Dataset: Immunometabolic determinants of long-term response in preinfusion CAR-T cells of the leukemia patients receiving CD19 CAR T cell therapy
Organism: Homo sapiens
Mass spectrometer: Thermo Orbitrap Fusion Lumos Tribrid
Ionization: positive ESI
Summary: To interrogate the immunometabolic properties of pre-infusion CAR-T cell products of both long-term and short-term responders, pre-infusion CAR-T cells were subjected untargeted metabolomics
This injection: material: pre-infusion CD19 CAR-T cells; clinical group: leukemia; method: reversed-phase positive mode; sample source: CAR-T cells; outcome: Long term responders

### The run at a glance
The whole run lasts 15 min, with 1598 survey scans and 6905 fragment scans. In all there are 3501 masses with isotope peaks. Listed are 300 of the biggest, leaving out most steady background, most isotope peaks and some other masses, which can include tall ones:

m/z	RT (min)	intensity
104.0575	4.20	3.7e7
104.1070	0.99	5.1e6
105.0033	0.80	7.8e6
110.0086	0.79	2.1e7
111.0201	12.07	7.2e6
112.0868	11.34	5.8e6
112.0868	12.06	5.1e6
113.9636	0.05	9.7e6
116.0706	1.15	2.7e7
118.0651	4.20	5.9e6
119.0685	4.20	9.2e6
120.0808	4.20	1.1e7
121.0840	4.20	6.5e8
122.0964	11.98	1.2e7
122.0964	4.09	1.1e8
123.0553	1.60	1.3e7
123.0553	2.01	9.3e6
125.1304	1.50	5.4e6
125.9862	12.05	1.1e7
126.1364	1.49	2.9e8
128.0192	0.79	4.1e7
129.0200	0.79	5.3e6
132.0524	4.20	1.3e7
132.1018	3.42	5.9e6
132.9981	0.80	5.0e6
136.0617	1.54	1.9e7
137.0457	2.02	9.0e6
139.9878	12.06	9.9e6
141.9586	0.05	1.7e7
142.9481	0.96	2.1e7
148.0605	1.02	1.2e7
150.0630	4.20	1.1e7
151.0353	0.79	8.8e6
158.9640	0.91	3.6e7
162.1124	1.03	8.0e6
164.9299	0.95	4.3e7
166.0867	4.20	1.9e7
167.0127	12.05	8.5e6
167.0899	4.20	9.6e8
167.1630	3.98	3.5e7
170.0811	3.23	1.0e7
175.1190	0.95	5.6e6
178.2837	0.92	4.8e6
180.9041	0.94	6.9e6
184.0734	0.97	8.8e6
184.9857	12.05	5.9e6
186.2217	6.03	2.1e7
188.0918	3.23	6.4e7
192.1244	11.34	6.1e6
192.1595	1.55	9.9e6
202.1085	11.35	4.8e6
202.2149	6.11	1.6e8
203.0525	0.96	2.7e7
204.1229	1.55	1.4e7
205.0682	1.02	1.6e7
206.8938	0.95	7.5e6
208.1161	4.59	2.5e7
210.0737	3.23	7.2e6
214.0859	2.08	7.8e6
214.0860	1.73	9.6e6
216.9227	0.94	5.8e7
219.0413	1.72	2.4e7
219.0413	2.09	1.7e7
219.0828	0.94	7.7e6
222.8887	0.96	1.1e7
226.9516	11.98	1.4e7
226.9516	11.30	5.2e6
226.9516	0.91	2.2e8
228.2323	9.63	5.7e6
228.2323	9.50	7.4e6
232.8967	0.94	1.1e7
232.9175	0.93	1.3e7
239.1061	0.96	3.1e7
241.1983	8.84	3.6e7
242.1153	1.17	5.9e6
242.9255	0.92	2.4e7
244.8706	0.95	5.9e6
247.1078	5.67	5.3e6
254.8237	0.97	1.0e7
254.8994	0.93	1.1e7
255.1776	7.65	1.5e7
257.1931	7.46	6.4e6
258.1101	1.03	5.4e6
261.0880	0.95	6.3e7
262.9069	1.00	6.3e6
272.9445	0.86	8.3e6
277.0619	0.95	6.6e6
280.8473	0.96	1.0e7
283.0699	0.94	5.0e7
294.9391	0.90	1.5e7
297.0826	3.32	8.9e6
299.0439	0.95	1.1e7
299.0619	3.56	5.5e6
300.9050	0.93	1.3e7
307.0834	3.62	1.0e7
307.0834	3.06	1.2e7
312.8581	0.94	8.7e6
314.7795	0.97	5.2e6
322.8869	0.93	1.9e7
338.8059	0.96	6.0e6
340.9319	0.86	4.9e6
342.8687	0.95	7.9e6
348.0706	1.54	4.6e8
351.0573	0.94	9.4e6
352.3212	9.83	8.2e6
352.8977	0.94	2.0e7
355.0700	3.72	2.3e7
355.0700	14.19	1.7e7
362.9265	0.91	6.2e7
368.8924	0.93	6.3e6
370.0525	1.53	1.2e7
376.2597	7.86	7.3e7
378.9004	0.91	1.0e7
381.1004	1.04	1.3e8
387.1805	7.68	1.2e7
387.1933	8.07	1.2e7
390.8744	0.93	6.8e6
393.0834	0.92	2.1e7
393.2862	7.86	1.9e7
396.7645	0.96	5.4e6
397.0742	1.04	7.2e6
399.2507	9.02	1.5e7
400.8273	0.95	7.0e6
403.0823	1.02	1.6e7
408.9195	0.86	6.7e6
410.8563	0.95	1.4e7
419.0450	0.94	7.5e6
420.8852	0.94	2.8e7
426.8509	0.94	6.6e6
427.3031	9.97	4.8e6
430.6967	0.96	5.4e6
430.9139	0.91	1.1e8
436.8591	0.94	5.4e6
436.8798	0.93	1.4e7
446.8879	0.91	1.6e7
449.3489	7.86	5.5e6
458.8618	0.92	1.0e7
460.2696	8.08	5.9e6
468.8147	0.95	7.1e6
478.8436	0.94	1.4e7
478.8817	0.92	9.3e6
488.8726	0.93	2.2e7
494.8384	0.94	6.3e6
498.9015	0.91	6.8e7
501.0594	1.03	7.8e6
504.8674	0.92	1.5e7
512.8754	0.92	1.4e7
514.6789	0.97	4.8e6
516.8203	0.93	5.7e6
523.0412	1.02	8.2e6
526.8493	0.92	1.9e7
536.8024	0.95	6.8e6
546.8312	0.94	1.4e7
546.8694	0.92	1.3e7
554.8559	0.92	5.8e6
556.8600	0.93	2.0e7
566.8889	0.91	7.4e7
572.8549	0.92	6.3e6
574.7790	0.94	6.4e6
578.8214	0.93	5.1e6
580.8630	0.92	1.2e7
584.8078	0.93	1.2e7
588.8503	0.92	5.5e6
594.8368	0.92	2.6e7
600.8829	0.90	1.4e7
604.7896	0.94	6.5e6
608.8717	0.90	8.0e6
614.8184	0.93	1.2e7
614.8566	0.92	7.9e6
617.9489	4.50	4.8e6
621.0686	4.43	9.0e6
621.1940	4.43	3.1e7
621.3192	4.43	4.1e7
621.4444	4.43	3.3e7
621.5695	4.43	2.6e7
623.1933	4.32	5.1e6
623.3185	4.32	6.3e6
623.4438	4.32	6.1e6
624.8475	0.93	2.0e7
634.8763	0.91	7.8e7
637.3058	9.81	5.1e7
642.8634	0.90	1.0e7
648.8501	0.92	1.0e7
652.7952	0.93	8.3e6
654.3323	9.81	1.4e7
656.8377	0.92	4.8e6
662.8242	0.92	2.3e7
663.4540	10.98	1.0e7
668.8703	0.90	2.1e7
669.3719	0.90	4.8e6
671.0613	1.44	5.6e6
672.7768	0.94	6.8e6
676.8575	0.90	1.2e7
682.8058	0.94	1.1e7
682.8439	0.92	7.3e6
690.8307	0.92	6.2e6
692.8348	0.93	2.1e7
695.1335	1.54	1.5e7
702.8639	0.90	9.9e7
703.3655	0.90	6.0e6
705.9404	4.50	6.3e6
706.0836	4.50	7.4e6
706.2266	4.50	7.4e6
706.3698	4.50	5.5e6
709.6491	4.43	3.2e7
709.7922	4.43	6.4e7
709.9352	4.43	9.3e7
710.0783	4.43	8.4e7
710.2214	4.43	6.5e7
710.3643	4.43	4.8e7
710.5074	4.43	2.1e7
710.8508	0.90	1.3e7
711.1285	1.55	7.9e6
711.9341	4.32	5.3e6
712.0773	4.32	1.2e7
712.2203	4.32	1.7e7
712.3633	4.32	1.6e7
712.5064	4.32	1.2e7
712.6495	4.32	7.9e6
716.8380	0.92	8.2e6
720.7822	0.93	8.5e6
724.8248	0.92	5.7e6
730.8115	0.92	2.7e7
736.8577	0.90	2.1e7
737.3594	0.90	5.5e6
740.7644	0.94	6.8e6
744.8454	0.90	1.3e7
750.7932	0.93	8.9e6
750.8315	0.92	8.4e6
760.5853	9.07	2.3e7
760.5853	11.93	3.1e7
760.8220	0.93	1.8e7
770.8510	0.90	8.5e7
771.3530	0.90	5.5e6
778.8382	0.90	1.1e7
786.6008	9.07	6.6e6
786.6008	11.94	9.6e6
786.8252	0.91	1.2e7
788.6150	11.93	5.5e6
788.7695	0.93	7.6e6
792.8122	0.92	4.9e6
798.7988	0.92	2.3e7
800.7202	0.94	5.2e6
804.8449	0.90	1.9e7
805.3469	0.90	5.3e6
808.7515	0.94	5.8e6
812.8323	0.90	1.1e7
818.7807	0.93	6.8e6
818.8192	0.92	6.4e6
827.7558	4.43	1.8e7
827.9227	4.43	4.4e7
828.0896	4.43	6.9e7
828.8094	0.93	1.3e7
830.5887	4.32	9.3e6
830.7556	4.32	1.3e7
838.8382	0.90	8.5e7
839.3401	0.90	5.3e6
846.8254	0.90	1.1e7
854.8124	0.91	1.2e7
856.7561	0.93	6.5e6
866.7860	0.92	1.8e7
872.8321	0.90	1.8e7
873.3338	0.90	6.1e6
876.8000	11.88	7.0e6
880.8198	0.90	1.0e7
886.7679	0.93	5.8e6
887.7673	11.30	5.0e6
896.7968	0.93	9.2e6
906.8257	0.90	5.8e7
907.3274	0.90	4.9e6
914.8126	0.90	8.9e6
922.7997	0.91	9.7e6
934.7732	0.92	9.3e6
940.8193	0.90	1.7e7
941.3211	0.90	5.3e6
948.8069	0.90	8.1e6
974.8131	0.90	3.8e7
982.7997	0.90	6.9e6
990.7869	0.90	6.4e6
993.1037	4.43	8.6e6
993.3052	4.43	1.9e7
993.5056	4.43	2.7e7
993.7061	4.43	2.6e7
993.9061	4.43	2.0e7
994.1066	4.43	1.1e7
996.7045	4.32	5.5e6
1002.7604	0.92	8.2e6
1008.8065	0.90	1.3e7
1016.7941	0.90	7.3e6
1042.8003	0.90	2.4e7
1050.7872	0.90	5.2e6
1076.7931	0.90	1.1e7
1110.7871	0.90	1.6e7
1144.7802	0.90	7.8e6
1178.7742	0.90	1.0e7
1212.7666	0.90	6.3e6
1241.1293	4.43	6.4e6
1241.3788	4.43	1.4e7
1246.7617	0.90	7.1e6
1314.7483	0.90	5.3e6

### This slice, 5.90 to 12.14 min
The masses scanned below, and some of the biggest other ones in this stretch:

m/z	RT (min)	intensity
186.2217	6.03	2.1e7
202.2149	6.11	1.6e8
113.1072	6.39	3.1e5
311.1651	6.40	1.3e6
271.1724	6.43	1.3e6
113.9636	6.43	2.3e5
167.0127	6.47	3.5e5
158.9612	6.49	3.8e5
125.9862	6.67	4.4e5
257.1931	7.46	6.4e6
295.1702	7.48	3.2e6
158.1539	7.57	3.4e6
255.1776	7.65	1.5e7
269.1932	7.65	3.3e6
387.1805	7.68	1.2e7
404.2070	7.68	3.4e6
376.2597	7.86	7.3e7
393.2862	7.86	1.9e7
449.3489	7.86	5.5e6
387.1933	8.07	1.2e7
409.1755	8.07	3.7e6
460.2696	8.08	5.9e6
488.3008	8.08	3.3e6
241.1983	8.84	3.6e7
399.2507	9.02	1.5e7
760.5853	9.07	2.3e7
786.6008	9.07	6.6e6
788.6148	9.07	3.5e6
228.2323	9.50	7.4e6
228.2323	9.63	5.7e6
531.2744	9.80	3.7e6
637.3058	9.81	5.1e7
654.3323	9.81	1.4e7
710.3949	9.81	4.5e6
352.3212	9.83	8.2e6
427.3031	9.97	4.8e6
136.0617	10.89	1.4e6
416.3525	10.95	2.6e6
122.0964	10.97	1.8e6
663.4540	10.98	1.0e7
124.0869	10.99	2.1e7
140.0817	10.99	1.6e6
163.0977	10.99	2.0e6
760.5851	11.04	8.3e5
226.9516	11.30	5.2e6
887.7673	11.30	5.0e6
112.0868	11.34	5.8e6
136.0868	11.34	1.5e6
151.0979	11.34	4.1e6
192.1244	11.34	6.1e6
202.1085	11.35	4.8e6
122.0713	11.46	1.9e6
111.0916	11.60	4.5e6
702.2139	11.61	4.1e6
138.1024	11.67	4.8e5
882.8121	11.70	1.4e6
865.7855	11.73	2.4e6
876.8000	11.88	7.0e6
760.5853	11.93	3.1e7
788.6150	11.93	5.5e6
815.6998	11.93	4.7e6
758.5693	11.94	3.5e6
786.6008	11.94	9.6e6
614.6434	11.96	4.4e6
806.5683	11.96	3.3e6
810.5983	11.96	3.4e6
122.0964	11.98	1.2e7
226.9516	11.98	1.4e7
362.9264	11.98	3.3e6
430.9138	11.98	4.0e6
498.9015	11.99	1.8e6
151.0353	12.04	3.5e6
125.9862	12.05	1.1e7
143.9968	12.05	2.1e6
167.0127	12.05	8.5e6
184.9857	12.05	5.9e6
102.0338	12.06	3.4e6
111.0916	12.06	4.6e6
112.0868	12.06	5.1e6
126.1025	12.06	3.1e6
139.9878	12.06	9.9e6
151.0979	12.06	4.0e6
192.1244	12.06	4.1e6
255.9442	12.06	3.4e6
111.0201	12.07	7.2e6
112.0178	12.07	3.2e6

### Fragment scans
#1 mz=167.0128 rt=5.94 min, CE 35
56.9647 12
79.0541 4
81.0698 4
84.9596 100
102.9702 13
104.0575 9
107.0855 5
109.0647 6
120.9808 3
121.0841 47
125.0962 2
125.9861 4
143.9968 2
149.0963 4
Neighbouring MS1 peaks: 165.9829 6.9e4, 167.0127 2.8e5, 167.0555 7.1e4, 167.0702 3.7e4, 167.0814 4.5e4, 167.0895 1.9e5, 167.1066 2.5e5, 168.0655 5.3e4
Likely calcium adduct ion: CaC5H7N2O2+. The spectrum may be mixed.

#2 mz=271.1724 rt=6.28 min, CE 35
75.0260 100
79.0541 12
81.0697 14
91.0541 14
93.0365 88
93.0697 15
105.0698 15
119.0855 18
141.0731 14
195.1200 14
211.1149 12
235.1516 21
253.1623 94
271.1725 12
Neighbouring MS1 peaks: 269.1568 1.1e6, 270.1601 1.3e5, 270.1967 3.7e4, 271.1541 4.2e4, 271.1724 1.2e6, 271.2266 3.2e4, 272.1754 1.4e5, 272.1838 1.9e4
Mass differences fit H2O to 253.1623, 2 H2O to 235.1516. Ranked ion formulas (unconfirmed): C15H27O2S+ 0.90. Under C15H27O2S+: assigned ions: 253.1623 C15H25OS+, 235.1516 C15H23S+, 211.1149 C12H19OS+, 195.1200 C12H19S+, 141.0731 C8H13S+, 119.0855 C9H11+, 105.0698 C8H9+, 93.0697 C7H9+, 93.0365 C3H9OS+, 91.0541 C7H7+, 81.0697 C6H9+, 79.0541 C6H7+, 75.0260 C3H7S+.

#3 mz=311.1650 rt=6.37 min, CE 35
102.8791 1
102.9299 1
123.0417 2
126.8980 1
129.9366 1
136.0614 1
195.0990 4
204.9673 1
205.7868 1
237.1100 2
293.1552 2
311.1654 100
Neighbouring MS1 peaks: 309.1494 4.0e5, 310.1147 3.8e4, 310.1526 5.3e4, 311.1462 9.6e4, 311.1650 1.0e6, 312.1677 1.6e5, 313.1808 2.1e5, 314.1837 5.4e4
Mass differences fit H2O to 293.1552. Fragments with one fitting formula: 136.0614 C5H6N5+. Possible markers: 136.0614 (protonated adenine).

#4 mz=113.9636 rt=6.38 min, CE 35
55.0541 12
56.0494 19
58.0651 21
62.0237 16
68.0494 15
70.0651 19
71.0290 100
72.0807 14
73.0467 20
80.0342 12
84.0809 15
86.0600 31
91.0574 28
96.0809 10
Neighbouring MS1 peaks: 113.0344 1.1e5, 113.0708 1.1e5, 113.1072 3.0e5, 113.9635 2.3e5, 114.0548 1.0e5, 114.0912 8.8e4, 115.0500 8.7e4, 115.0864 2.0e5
No annotation. The spectrum may be mixed.

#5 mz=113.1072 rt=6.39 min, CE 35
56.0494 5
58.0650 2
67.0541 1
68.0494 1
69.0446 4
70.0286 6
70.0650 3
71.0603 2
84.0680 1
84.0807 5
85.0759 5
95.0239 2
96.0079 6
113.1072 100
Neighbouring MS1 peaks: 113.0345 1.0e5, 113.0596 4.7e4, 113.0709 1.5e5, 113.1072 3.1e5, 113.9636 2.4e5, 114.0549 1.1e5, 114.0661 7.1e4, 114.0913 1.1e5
Ion formula C6H13N2+; adduct and structure open. The spectrum may be mixed.
Peak formulas, by exact mass:
  56.0494 = C3H6N+ loss of C3H7N
  58.0650 = C3H8N+ loss of C3H5N
  67.0541 = C5H7+ loss of CH6N2
  68.0494 = C4H6N+ loss of C2H7N
  69.0446 = C3H5N2+ loss of C3H8
  70.0650 = C4H8N+ loss of C2H5N
  71.0603 = C3H7N2+ loss of C3H6
  84.0807 = C5H10N+ loss of CH3N
  85.0759 = C4H9N2+ loss of C2H4
  113.1072 = C6H13N2+ (precursor)

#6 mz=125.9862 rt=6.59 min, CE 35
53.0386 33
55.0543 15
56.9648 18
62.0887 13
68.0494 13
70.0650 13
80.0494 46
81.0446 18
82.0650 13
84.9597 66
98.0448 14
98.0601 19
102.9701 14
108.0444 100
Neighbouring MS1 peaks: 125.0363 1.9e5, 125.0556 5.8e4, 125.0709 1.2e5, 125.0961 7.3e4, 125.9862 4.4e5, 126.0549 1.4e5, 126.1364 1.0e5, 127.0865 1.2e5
No annotation.

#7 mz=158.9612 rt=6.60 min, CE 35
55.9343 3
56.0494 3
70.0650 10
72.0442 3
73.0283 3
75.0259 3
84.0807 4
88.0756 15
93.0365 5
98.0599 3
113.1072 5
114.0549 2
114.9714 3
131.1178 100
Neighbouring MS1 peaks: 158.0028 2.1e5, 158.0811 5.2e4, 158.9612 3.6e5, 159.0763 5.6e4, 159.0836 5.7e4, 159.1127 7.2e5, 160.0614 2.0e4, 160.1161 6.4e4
Likely iron adduct ion: FeC3H5NO3+. The spectrum may be mixed.

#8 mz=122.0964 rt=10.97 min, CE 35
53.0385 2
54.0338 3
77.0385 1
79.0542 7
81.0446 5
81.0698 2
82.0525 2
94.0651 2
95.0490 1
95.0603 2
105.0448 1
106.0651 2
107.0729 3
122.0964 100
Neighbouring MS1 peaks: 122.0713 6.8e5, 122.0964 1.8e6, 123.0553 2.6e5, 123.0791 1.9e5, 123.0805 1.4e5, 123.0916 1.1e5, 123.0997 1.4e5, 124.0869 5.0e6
Likely formula C8H11N ([M+H]+, ion C8H12N+).
Peak formulas, by exact mass:
  53.0385 = C4H5+ loss of C4H7N
  54.0338 = C3H4N+ loss of C5H8
  77.0385 = C6H5+ loss of C2H7N
  79.0542 = C6H7+ loss of C2H5N
  81.0698 = C6H9+ loss of C2H3N
  94.0651 = C6H8N+ loss of C2H4
  106.0651 = C7H8N+ loss of CH4
  107.0729 = C7H9N+•
  122.0964 = C8H12N+ (precursor)
Possible structures for C8H11N [M+H]+ (probability):
  2,4,6-Trimethylpyridine, Cc1cc(C)nc(C)c1: 0.46
  2,3,6-trimethylpyridine, Cc1ccc(C)c(C)n1: 0.06
  something else: 0.48

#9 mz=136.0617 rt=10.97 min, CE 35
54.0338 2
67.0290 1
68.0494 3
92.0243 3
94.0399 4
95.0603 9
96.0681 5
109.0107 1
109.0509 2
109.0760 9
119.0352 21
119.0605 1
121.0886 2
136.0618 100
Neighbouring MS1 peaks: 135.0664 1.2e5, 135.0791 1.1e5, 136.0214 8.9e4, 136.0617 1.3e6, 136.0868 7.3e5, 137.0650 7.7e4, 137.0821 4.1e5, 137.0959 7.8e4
Ion formula C5H6N5+; adduct and structure open. Likely class: Imidazopyrimidines.
Peak formulas, by exact mass:
  54.0338 = C3H4N+ loss of C2H2N4
  67.0290 = C3H3N2+ loss of C2H3N3
  92.0243 = C4H2N3+ loss of CH4N2
  94.0399 = C4H4N3+ loss of CH2N2
  109.0509 = C4H5N4+ loss of HCN
  119.0352 = C5H3N4+ loss of NH3
  136.0618 = C5H6N5+ (precursor)

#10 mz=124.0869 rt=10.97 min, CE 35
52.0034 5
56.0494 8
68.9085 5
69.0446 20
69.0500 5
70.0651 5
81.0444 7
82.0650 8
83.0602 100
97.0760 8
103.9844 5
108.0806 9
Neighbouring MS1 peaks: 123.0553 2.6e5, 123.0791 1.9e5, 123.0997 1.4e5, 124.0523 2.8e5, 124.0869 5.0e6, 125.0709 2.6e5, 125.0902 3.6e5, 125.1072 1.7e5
Ion formula C6H10N3+; adduct and structure open.
Peak formulas, by exact mass:
  56.0494 = C3H6N+ loss of C3H4N2
  69.0446 = C3H5N2+ loss of C3H5N
  70.0651 = C4H8N+ loss of C2H2N2
  81.0444 = C4H5N2+ loss of C2H5N
  82.0650 = C5H8N+ loss of CH2N2
  83.0602 = C4H7N2+ loss of C2H3N
  97.0760 = C5H9N2+ loss of HCN

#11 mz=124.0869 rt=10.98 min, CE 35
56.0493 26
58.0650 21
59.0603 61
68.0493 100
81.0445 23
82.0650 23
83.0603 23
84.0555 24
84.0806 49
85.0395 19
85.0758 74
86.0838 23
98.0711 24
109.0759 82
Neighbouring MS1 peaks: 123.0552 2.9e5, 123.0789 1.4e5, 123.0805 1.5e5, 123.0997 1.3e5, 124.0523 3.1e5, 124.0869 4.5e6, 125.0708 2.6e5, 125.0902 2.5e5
Ion formula C6H10N3+; adduct and structure open.
Peak formulas, by exact mass:
  56.0493 = C3H6N+ loss of C3H4N2
  58.0650 = C3H8N+ loss of C3H2N2
  59.0603 = C2H7N2+ loss of C4H3N
  68.0493 = C4H6N+ loss of C2H4N2
  81.0445 = C4H5N2+ loss of C2H5N
  82.0650 = C5H8N+ loss of CH2N2
  83.0603 = C4H7N2+ loss of C2H3N
  84.0555 = C3H6N3+ loss of C3H4
  84.0806 = C5H10N+ loss of CN2
  85.0758 = C4H9N2+ loss of C2HN
  98.0711 = C4H8N3+ loss of C2H2

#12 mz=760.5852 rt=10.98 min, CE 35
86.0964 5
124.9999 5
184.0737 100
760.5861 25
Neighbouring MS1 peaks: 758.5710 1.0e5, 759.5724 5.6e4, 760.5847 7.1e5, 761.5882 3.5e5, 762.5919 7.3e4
Likely formula C42H82NO8P ([M+H]+, ion C42H83NO8P+).
Peak formulas, by exact mass:
  86.0964 = C5H12N+
  124.9999 = C2H6O4P+
  184.0737 = C5H15NO4P+
  760.5861 = C42H83NO8P+ (precursor)

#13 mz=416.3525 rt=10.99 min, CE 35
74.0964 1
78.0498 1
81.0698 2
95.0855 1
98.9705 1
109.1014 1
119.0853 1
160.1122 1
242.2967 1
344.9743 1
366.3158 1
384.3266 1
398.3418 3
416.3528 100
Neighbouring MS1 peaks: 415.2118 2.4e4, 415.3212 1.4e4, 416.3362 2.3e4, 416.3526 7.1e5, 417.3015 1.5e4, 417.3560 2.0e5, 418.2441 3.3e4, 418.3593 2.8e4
Ion formula C27H46NO2+; adduct and structure open.
Peak formulas, by exact mass:
  74.0964 = C4H12N+
  81.0698 = C6H9+
  95.0855 = C7H11+
  109.1014 = C8H13+
  119.0853 = C9H11+
  160.1122 = C11H14N+
  366.3158 = C26H40N+
  384.3266 = C26H42NO+ loss of CH4O
  398.3418 = C27H44NO+ loss of H2O
  416.3528 = C27H46NO2+ (precursor)
Possible structures (probability):
  CC(C)CCCC(C)C1CCC2C3CC(=O)OC(C)(CCCCC#N)C3CCC12C as [M+H]+: 0.09
  CC(C)CCCC(C)C1CCC2C3CC(=NO)C4(O)CC(O)CCC4(C)C3CCC12C as [M+H-H2O]+: 0.08
  CC(C)CCCC(C)C1CCC2C3CC(=NO)C4=CC(O)CCC4(C)C3CCC12C as [M+H]+: 0.07
  Hupehenine, CC1CCC2C(C)C3CCC4C(CC5C4CC(O)C4CC(O)CCC45C)C3CN2C1 as [M+H]+: 0.07
  something else: 0.69

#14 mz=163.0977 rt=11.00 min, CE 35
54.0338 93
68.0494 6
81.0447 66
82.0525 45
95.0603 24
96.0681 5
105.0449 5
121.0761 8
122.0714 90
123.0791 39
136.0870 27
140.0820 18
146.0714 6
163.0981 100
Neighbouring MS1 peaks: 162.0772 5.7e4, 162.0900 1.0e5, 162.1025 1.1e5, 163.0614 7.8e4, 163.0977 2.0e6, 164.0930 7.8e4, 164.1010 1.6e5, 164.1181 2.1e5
Ion formula C8H11N4+; adduct and structure open.
Peak formulas, by exact mass:
  54.0338 = C3H4N+
  68.0494 = C4H6N+ loss of C4H5N3
  81.0447 = C4H5N2+ loss of C4H6N2
  95.0603 = C5H7N2+ loss of C3H4N2
  105.0449 = C6H5N2+ loss of C2H6N2
  121.0761 = C7H9N2+ loss of CH2N2
  122.0714 = C6H8N3+ loss of C2H3N
  123.0791 = C6H9N3+•
  136.0870 = C7H10N3+ loss of HCN
  146.0714 = C8H8N3+ loss of NH3
  163.0981 = C8H11N4+ (precursor)

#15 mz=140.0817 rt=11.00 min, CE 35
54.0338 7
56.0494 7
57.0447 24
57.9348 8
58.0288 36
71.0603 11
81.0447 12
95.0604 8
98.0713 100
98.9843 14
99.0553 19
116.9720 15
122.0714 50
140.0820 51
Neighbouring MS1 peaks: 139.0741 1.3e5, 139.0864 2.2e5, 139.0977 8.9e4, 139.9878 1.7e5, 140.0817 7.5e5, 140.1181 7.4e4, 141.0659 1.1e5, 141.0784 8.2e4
Ion formula C6H10N3O+; adduct and structure open.
Peak formulas, by exact mass:
  54.0338 = C3H4N+ loss of C3H6N2O
  56.0494 = C3H6N+ loss of C3H4N2O
  57.0447 = C2H5N2+ loss of C4H5NO
  58.0288 = C2H4NO+ loss of C4H6N2
  71.0603 = C3H7N2+ loss of C3H3NO
  81.0447 = C4H5N2+ loss of C2H5NO
  95.0604 = C5H7N2+ loss of CH3NO
  98.0713 = C4H8N3+ loss of C2H2O
  99.0553 = C4H7N2O+ loss of C2H3N
  122.0714 = C6H8N3+ loss of H2O
  140.0820 = C6H10N3O+ (precursor)

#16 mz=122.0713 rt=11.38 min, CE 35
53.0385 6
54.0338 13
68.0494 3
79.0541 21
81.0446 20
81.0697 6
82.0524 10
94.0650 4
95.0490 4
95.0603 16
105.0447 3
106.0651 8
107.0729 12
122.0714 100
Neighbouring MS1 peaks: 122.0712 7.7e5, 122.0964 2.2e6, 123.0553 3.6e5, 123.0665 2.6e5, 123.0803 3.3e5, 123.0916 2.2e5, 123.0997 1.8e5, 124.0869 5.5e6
Ion formula C6H8N3+; adduct and structure open. Likely class: Azoles. The spectrum may be mixed.
Peak formulas, by exact mass:
  53.0385 = C4H5+ loss of C2H3N3
  54.0338 = C3H4N+ loss of C3H4N2
  68.0494 = C4H6N+ loss of C2H2N2
  81.0446 = C4H5N2+ loss of C2H3N
  95.0603 = C5H7N2+ loss of HCN
  105.0447 = C6H5N2+ loss of NH3
  122.0714 = C6H8N3+ (precursor)

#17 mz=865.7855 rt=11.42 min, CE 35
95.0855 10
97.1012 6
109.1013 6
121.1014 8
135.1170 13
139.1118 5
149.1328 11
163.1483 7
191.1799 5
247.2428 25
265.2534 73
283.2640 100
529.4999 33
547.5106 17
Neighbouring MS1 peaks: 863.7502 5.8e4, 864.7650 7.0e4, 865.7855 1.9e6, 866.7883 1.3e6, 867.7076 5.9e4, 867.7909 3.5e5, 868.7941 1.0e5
Ion formula probably C54H105O7+. This ion alone may not settle the call.

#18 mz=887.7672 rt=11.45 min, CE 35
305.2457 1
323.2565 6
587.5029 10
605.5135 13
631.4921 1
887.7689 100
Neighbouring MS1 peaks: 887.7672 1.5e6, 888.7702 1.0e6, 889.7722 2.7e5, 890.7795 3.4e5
Ion formula probably C54H104NaO7+. This ion alone may not settle the call.
Peak formulas, by exact mass:
  305.2457 = C18H34NaO2+
  323.2565 = C18H36NaO3+
  605.5135 = C38H69O5+
  631.4921 = C37H68NaO6+
  887.7689 = C54H104NaO7+ (precursor)

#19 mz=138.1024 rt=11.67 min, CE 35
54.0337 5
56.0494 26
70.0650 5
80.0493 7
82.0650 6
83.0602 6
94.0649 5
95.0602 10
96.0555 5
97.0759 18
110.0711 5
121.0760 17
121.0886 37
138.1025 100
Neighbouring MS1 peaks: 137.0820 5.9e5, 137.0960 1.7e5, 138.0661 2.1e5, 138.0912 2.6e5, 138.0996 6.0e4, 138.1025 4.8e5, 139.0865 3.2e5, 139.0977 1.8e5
Ion formula C7H12N3+; adduct and structure open. A better scan would help confirm this. The spectrum may be mixed.
Peak formulas, by exact mass:
  54.0337 = C3H4N+ loss of C4H8N2
  56.0494 = C3H6N+ loss of C4H6N2
  70.0650 = C4H8N+ loss of C3H4N2
  80.0493 = C5H6N+ loss of C2H6N2
  82.0650 = C5H8N+ loss of C2H4N2
  83.0602 = C4H7N2+ loss of C3H5N
  94.0649 = C6H8N+ loss of CH4N2
  95.0602 = C5H7N2+ loss of C2H5N
  96.0555 = C4H6N3+ loss of C3H6
  97.0759 = C5H9N2+ loss of C2H3N
  110.0711 = C5H8N3+ loss of C2H4
  121.0760 = C7H9N2+ loss of NH3
  138.1025 = C7H12N3+ (precursor)

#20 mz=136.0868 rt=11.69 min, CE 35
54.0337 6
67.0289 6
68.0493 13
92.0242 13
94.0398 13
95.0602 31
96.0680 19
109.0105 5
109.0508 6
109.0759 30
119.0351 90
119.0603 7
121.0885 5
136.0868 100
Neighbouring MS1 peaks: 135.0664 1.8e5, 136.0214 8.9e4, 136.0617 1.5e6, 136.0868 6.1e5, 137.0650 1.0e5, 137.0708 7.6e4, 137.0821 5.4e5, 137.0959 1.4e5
Ion formula C7H10N3+; adduct and structure open. The spectrum may be mixed.
Peak formulas, by exact mass:
  54.0337 = C3H4N+ loss of C4H6N2
  67.0289 = C3H3N2+ loss of C4H7N
  68.0493 = C4H6N+ loss of C3H4N2
  92.0242 = C4H2N3+ loss of C3H8
  94.0398 = C4H4N3+ loss of C3H6
  95.0602 = C5H7N2+ loss of C2H3N
  109.0759 = C6H9N2+ loss of HCN
  119.0603 = C7H7N2+ loss of NH3
  136.0868 = C7H10N3+ (precursor)

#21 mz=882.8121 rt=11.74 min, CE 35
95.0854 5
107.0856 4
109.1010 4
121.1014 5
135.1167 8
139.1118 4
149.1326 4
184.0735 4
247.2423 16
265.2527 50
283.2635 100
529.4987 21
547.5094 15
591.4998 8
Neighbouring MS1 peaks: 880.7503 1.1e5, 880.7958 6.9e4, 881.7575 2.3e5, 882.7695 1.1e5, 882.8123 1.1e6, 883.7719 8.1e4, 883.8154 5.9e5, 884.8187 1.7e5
Likely formula C54H104O7 ([M+NH4]+, ion C54H108NO7+).
Peak formulas, by exact mass:
  95.0854 = C7H11+
  121.1014 = C9H13+
  135.1167 = C10H15+
  247.2423 = C18H31+
  265.2527 = C18H33O+
  283.2635 = C18H35O2+
Possible structures for C54H104O7 [M+NH4]+ (probability):
  CCCCCCC(O)CCCCCCCCCCC(=O)OC(CCCCCC)CCCCCCCCCCC(=O)OC(CCCCCC)CCCCCCCCCCC(=O)O: 0.33
  something else: 0.67

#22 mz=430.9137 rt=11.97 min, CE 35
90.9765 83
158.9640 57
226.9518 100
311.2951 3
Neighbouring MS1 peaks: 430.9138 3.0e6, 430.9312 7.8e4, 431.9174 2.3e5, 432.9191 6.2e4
Reads as salt cluster ion.

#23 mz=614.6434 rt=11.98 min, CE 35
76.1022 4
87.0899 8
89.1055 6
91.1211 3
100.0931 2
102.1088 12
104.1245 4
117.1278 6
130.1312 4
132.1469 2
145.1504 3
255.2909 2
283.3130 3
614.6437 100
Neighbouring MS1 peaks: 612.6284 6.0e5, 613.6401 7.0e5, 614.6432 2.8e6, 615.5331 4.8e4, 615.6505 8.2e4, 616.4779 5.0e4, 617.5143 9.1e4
Fragments with one fitting formula: 117.1278 C7H17O+.

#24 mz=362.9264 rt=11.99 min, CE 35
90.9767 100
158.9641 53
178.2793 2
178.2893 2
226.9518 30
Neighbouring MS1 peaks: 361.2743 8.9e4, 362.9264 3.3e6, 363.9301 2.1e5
Reads as salt cluster ion.

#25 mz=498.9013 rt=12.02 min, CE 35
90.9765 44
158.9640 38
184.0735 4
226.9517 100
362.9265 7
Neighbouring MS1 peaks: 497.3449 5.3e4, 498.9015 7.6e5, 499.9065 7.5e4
Reads as salt cluster ion.

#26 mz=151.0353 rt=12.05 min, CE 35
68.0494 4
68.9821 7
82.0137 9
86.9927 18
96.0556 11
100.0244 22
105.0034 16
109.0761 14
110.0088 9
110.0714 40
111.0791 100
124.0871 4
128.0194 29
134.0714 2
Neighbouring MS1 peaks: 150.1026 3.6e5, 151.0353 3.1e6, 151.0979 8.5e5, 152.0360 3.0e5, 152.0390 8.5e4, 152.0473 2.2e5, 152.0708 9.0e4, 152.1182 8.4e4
Likely magnesium adduct ion: MgC5H7N2O2+. A better scan would help confirm this.

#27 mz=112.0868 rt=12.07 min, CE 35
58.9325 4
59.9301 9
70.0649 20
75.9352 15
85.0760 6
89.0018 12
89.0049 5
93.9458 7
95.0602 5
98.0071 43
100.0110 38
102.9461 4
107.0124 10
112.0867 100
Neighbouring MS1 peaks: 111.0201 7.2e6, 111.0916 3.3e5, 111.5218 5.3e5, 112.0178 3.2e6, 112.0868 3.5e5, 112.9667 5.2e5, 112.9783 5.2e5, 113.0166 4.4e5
Ion formula C5H10N3+; adduct and structure open. A better scan would help confirm this. The spectrum may be mixed.

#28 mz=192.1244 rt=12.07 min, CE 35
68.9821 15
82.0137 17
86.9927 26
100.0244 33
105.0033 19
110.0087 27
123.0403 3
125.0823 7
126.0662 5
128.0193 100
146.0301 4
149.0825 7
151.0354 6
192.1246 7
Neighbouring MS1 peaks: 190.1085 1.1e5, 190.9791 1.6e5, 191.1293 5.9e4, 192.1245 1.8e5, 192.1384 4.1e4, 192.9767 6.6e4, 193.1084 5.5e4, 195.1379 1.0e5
Ion formula C9H14N5+; adduct and structure open. A better scan would help confirm this. Some main peaks are unassigned, so the spectrum may be mixed.

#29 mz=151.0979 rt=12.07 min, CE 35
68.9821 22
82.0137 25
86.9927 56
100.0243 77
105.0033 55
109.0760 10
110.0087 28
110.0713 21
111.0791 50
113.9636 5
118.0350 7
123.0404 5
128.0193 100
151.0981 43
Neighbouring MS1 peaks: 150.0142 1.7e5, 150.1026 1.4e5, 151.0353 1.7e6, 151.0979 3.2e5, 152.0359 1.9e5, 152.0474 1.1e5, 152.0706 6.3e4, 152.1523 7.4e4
Ion formula probably C7H11N4+. This ion alone may not settle the call. Some main peaks are unassigned, so the spectrum may be mixed. The spectrum may be mixed.

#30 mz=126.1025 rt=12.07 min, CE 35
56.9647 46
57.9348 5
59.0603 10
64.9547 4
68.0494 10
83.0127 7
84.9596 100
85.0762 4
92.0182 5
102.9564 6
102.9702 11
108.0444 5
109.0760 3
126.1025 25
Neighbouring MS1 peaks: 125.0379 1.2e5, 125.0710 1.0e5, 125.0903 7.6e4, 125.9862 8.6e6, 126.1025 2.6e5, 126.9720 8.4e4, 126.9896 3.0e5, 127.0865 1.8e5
Ion formula C6H12N3+; adduct and structure open. A better scan would help confirm this. Some main peaks are unassigned, so the spectrum may be mixed. The spectrum may be mixed.

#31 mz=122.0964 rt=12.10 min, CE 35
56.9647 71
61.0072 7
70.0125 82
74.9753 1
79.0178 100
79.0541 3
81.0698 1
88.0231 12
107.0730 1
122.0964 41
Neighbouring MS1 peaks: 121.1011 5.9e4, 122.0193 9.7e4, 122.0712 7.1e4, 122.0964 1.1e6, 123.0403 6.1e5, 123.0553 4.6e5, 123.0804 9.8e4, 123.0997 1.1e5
Ion formula C8H12N+; adduct and structure open. A better scan would help confirm this. Some main peaks are unassigned, so the spectrum may be mixed.

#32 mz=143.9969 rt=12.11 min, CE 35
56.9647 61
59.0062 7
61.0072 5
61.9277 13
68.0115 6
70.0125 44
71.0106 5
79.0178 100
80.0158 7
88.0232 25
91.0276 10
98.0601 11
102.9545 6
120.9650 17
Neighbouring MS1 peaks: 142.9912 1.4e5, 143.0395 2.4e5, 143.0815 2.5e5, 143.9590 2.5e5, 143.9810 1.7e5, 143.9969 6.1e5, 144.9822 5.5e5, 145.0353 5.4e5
Fragments with one fitting formula: 79.0178 C5H3O+.

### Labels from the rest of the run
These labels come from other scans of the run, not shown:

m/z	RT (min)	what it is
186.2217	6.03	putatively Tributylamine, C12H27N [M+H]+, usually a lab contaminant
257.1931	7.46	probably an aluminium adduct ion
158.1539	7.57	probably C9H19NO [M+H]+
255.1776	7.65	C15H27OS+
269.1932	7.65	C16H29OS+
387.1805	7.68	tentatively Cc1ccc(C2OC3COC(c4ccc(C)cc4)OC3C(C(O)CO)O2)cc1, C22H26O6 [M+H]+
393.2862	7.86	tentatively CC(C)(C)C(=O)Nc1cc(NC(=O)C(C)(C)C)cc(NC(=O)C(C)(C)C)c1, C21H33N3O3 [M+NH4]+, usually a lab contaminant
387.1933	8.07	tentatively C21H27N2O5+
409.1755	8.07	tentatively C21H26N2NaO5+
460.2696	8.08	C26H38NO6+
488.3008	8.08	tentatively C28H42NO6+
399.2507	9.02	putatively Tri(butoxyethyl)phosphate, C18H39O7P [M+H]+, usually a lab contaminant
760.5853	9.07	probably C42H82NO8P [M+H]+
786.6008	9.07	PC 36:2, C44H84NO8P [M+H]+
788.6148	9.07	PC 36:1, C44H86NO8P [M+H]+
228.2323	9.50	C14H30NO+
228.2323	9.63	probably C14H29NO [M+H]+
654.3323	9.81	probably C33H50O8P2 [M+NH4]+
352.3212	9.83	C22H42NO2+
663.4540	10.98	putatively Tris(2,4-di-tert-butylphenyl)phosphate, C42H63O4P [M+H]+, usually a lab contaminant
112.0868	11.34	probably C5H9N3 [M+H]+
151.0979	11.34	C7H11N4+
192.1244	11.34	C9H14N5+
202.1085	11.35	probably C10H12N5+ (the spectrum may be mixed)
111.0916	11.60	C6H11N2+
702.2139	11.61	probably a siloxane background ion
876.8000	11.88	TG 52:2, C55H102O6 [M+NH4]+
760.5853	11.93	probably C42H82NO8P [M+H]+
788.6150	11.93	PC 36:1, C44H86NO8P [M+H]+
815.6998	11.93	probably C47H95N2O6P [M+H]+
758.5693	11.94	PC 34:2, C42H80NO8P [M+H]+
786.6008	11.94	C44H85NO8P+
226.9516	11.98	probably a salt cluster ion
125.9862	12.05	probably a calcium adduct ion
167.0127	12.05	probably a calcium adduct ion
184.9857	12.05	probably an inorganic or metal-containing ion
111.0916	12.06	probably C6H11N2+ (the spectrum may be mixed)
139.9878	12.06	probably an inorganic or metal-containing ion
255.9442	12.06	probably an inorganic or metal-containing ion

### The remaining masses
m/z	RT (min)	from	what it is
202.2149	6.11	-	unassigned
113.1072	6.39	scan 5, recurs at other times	C6H13N2+ (the spectrum may be mixed) (perhaps background, or a peak's tail)
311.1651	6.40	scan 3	unassigned
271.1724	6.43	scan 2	unassigned
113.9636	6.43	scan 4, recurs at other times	unassigned (perhaps background, or a peak's tail)
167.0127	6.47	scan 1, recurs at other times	probably a calcium adduct ion (perhaps background, or a peak's tail)
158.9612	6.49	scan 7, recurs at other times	probably an iron adduct ion (perhaps background, or a peak's tail)
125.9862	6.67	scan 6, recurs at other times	unassigned (perhaps background, or a peak's tail)
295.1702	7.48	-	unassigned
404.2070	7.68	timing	probably [M+NH4]+ of the molecule that gives 387.1805 (C22H26O6)
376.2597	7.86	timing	probably [M+H]+ of the molecule that gives 393.2862 (C21H33N3O3), usually a lab contaminant
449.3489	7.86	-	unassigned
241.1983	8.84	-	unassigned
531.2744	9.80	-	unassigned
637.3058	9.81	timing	probably [M+H]+ of the molecule that gives 654.3323 (C33H50O8P2)
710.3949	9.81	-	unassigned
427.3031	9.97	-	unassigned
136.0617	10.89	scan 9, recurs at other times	C5H6N5+ (perhaps background, or a peak's tail)
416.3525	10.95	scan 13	C27H46NO2+
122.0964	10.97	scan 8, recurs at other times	probably C8H11N [M+H]+ (perhaps background, or a peak's tail)
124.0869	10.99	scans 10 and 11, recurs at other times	C6H10N3+ (perhaps background, or a peak's tail)
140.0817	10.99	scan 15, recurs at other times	C6H10N3O+ (perhaps background, or a peak's tail)
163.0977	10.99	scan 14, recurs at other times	C8H11N4+ (perhaps background, or a peak's tail)
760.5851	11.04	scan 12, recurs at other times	probably C42H82NO8P [M+H]+ (perhaps background, or a peak's tail)
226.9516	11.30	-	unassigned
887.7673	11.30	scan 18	tentatively C54H104NaO7+
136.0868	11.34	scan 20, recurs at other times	C7H10N3+ (the spectrum may be mixed) (perhaps background, or a peak's tail)
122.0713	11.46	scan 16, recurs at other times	C6H8N3+ (the spectrum may be mixed) (perhaps background, or a peak's tail)
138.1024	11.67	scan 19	probably C7H12N3+ (the spectrum may be mixed)
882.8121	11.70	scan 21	probably C54H104O7 [M+NH4]+
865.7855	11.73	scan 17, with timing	probably [M+H]+ of the molecule that gives 882.8121 (C54H104O7)
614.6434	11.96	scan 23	unassigned
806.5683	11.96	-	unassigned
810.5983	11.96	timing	probably [M+Na]+ of the molecule that gives 788.6150 (PC 36:1)
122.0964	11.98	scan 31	probably C8H12N+ (the spectrum may be mixed)
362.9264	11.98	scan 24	probably a salt cluster ion
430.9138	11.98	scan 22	probably a salt cluster ion
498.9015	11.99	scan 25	probably a salt cluster ion
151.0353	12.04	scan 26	probably a magnesium adduct ion
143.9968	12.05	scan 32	unassigned
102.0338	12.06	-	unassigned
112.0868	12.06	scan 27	probably C5H10N3+ (the spectrum may be mixed)
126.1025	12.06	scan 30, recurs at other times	probably C6H12N3+ (the spectrum may be mixed) (perhaps background, or a peak's tail)
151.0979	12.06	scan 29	tentatively C7H11N4+ (the spectrum may be mixed)
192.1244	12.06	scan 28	probably C9H14N5+ (the spectrum may be mixed)
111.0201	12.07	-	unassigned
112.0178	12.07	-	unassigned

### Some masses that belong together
- At 7.68 min, 2 masses probably come from one molecule, tentatively Cc1ccc(C2OC3COC(c4ccc(C)cc4)OC3C(C(O)CO)O2)cc1 (C22H26O6): 387.1805 [M+H]+ and 404.2070 [M+NH4]+.
- At 7.86 min, 2 masses probably come from one molecule, tentatively CC(C)(C)C(=O)Nc1cc(NC(=O)C(C)(C)C)cc(NC(=O)C(C)(C)C)c1 (C21H33N3O3), usually a lab contaminant: 393.2862 [M+NH4]+ and 376.2597 [M+H]+.
- At 9.81 min, 2 masses probably come from one molecule, C33H50O8P2: 654.3323 [M+NH4]+ and 637.3058 [M+H]+.
- At 11.70 min, 2 masses probably come from one molecule, C54H104O7: 882.8121 [M+NH4]+ and 865.7855 [M+H]+.
- At 11.93 min, 2 masses probably come from one molecule, PC 36:1 (C44H86NO8P): 788.6150 [M+H]+ and 810.5983 [M+Na]+.